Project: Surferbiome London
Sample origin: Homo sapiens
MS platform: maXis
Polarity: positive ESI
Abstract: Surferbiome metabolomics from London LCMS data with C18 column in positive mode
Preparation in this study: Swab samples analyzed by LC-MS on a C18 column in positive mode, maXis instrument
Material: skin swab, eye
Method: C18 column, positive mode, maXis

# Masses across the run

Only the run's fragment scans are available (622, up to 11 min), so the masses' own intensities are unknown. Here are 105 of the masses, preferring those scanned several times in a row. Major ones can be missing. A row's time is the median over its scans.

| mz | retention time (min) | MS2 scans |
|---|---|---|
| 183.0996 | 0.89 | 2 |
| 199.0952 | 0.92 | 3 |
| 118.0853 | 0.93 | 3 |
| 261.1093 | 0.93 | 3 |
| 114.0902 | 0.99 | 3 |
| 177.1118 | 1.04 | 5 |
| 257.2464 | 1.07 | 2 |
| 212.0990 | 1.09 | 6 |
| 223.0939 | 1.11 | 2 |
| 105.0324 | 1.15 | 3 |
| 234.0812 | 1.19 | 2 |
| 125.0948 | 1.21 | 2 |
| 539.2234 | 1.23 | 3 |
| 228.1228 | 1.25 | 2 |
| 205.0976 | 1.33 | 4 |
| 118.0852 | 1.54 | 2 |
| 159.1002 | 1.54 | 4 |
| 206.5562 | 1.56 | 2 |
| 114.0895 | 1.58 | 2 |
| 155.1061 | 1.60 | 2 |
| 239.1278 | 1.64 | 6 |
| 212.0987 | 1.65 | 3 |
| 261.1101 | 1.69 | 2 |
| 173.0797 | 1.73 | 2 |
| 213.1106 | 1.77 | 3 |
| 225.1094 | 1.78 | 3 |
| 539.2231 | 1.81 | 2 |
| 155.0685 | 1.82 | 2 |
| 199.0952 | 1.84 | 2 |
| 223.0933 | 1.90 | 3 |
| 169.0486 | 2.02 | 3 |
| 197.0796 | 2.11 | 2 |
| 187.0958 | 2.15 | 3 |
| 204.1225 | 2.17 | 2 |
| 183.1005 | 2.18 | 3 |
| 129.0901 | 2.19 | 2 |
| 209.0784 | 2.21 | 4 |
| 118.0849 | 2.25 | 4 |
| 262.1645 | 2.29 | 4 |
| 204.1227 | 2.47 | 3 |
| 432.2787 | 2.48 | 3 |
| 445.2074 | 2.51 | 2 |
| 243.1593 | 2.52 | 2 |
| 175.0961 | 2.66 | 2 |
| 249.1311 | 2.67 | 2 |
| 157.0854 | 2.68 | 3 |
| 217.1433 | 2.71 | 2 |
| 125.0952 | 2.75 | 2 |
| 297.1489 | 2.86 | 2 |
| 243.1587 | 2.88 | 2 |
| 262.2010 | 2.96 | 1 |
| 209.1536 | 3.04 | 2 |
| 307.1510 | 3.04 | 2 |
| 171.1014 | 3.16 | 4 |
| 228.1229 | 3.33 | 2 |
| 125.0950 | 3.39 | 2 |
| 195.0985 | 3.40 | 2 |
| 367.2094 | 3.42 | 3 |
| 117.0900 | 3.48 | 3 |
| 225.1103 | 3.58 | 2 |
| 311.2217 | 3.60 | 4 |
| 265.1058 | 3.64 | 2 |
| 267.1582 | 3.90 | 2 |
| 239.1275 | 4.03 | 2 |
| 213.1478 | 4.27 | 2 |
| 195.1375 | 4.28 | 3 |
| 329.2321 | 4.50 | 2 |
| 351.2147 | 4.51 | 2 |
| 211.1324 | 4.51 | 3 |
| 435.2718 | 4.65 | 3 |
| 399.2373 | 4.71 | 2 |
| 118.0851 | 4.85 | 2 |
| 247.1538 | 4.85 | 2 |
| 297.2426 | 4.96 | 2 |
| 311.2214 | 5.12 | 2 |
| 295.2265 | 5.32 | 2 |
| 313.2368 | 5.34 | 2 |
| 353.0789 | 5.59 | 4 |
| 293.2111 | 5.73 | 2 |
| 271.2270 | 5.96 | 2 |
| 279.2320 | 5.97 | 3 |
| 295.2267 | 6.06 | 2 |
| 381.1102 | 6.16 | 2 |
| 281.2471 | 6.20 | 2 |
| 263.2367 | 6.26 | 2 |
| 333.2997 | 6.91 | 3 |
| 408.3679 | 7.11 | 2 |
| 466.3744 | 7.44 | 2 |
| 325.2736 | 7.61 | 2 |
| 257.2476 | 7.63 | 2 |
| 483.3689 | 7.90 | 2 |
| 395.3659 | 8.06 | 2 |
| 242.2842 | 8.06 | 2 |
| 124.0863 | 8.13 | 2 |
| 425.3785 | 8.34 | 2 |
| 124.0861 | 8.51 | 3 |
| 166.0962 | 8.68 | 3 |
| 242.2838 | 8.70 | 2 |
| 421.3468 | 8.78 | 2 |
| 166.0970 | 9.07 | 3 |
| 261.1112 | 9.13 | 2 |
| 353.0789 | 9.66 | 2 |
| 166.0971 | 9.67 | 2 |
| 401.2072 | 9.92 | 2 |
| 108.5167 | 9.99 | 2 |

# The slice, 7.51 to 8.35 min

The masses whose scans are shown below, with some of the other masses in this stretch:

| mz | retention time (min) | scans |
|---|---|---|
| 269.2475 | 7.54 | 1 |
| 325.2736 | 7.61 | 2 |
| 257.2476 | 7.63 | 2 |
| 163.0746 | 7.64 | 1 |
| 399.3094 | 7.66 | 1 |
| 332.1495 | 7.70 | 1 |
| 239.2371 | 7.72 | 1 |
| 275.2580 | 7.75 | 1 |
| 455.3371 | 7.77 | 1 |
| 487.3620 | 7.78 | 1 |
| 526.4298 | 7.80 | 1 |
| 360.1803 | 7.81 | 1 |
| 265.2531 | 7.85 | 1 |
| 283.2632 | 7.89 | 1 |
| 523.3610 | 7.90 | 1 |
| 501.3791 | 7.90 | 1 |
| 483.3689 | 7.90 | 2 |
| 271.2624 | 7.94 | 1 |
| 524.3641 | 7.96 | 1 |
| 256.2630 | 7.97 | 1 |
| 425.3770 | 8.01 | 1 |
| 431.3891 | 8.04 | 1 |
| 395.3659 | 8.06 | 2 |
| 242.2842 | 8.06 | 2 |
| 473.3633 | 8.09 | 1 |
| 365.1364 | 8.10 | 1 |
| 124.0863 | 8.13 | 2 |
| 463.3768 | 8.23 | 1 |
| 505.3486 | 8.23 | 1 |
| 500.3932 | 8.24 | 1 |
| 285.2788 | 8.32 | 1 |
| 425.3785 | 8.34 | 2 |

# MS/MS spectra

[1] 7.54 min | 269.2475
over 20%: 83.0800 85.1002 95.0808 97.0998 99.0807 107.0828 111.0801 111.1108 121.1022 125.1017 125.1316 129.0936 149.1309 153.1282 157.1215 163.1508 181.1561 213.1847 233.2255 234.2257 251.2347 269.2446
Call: The ion is C17H33O2+.

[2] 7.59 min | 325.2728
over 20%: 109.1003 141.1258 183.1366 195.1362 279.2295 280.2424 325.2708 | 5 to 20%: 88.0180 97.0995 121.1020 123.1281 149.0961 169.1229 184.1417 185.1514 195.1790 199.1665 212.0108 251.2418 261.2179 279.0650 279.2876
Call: The ion is C20H37O3+. A better scan would help confirm this.

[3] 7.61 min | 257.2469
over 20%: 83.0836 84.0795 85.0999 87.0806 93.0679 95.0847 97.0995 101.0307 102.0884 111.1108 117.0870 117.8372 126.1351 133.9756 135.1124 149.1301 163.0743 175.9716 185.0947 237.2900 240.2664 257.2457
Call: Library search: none. No formula scored well. By mass alone: 87.0806 C5H11O+, 85.0999 C6H13+.

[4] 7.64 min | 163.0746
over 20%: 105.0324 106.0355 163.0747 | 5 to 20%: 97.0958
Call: Tentative composition C10H11O2+. A better scan would help confirm this. Confidence 0.73.
Chance of each structure for C10H10O2 [M+H]+: 12% Benzoylacetone, CC(=O)CC(=O)c1ccccc1 | 7% Allyl benzoate, C=CCOC(=O)c1ccccc1 | 4% 1-ethyl-3-phenyl-2,4-dioxabicyclo[1.1.0]butane, CCC12OC1(c1ccccc1)O2 | 77% other
Assigned peaks: 163.0747: precursor | 105.0324: C7H5O+ (C3H6O lost)

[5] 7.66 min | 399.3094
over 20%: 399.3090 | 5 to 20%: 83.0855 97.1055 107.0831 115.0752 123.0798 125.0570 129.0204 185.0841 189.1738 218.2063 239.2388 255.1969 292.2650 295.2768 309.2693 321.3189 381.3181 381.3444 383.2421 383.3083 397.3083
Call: Tentative composition C23H43O5+. A better scan would help confirm this.

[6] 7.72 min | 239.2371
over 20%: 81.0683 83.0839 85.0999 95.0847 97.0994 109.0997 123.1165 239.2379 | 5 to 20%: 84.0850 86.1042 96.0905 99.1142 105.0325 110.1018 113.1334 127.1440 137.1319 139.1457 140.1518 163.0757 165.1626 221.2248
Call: C16H31O+; most likely C16H32O2 as [M+H-H2O]+. No structure assigned. Confidence 0.85. Likely class: Fatty Acyls. A better scan would help confirm this.
Chance of each structure for C16H32O2 [M+H-H2O]+: 42% Palmitic acid, CCCCCCCCCCCCCCCC(=O)O | 3% 2,3-dimethyltetradecanoic acid, CCCCCCCCCCCC(C)C(C)C(=O)O | 55% other
Assigned peaks: 239.2379: precursor | 221.2248: C16H29+ (H2O lost) | 165.1626: C12H21+ (C4H10O lost) | 137.1319: C10H17+ (C6H14O lost) | 123.1165: C9H15+ (C7H16O lost) | 109.0997: C8H13+ (C8H18O lost) | 95.0847: C7H11+ (C9H20O lost) | 85.0999: C6H13+ (C10H18O lost)

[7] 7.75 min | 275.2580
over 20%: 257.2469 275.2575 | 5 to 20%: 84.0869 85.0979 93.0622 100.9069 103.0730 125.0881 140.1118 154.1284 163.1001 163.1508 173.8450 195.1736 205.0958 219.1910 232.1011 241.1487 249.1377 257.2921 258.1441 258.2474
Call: Tentative composition C16H35O3+.

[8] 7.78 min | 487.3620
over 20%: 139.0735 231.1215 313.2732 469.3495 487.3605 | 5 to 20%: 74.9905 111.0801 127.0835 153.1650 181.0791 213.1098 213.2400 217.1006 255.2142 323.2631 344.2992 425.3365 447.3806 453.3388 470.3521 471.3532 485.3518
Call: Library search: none. No formula scored well. Precursor loses H2O to 469.3495.

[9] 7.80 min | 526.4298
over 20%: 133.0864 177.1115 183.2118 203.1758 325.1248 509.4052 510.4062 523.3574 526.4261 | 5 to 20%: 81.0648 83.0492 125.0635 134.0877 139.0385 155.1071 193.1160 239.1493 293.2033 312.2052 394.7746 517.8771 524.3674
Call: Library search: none. No formula scored well. By mass alone: 83.0492 C5H7O+.

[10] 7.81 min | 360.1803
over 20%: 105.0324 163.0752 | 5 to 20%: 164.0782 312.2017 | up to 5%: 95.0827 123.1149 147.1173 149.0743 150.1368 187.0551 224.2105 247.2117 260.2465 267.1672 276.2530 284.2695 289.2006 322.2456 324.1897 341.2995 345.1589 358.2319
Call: The ion is C20H26NO5+. A better scan would help confirm this. Confidence 0.96.
Assigned peaks: 163.0752: C10H11O2+ (C10H15NO3 lost) | 105.0324: C7H5O+

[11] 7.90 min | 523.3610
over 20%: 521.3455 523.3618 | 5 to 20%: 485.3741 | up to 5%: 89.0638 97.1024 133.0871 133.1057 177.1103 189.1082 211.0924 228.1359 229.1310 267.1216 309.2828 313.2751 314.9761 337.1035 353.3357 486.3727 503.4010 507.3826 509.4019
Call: Tentative composition C28H52NaO7+.

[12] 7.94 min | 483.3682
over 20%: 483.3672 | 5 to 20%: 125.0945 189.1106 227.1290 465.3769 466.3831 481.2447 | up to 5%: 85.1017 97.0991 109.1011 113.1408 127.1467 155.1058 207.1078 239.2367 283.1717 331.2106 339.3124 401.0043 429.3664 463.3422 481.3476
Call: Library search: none. No formula scored well. By mass alone: 127.1467 C9H19+, 109.1011 C8H13+, 85.1017 C6H13+.

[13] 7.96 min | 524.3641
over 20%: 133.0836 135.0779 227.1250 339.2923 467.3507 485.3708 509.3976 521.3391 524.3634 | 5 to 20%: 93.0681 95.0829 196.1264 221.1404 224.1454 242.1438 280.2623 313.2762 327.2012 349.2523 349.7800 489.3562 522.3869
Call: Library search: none. No formula scored well.

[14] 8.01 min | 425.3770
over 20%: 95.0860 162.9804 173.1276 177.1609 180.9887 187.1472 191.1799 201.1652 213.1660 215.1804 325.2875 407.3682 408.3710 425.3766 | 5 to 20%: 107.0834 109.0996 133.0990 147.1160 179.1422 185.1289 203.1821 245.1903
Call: Tentative composition C30H49O+.

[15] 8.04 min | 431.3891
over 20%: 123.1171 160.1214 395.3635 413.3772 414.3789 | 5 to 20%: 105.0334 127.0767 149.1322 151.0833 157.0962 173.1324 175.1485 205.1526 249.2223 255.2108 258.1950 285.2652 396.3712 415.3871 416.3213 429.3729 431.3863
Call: The ion is C29H51O2+.

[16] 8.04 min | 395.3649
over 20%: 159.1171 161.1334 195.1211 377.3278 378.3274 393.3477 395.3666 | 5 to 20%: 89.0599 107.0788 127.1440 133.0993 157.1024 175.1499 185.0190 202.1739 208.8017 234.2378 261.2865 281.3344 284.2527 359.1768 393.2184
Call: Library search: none. No formula scored well. By mass alone: 159.1171 C12H15+, 89.0599 C4H9O2+.

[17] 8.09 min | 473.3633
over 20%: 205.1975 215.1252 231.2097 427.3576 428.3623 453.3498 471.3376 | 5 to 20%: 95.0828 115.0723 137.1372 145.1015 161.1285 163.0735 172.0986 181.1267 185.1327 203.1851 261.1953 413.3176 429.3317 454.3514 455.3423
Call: The ion is C30H49O4+. Much of the strong signal is not assigned to this ion.

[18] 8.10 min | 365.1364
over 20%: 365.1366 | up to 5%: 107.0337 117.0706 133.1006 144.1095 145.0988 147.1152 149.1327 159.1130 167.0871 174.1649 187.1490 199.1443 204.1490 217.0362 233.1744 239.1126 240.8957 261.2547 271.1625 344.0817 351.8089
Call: Tentative composition C20H22NaO5+.

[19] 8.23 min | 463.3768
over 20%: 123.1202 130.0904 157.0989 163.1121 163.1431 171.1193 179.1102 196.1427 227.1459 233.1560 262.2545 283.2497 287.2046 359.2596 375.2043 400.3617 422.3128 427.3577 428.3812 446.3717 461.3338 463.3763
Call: Tentative composition C29H51O4+. A better scan would help confirm this. Much of the strong signal is not assigned to this ion.

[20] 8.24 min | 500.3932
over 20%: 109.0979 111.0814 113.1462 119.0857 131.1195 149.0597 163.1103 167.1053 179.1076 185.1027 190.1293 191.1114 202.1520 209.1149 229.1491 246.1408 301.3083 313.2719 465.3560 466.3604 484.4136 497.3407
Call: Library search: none. No formula scored well. By mass alone: 119.0857 C9H11+.

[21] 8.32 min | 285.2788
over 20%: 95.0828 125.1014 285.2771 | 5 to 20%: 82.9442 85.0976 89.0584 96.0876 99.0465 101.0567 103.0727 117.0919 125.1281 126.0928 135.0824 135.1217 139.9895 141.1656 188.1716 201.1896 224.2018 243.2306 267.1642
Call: Tentative composition C18H37O2+. Much of the strong signal is not assigned to this ion.

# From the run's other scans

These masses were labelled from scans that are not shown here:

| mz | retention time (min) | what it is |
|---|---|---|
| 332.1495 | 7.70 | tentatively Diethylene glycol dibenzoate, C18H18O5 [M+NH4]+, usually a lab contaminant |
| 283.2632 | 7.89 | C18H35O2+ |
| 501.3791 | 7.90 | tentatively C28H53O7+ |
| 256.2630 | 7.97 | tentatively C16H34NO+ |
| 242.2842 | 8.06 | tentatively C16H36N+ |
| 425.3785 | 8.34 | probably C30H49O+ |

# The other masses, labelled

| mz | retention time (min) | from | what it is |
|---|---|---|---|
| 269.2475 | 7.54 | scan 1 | probably C17H33O2+ |
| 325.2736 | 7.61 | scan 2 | probably C20H37O3+ |
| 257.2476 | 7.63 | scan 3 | no label |
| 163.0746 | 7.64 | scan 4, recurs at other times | tentatively C10H11O2+ (perhaps background, or a peak's tail) |
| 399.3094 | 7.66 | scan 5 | tentatively C23H43O5+ |
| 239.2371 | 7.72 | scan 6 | probably C16H32O2 [M+H-H2O]+ |
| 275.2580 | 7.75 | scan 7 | tentatively C16H35O3+ |
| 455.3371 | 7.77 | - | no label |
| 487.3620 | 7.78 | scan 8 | no label |
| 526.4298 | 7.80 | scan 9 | no label |
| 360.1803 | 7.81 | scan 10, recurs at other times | probably C20H26NO5+ (perhaps background, or a peak's tail) |
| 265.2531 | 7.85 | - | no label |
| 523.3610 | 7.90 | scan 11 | tentatively C28H52NaO7+ |
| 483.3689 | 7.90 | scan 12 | no label |
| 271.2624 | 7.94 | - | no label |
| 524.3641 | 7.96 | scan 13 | no label |
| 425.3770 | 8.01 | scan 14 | tentatively C30H49O+ |
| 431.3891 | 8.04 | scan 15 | probably C29H51O2+ |
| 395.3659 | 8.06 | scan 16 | no label |
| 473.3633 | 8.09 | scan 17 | probably C30H49O4+ (the spectrum may be mixed) |
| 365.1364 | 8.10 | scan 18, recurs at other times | tentatively C20H22NaO5+ (perhaps background, or a peak's tail) |
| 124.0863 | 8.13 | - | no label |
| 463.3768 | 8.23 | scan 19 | tentatively C29H51O4+ (the spectrum may be mixed) |
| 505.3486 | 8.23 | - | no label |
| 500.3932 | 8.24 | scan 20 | no label |
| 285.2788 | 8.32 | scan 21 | tentatively C18H37O2+ (the spectrum may be mixed) |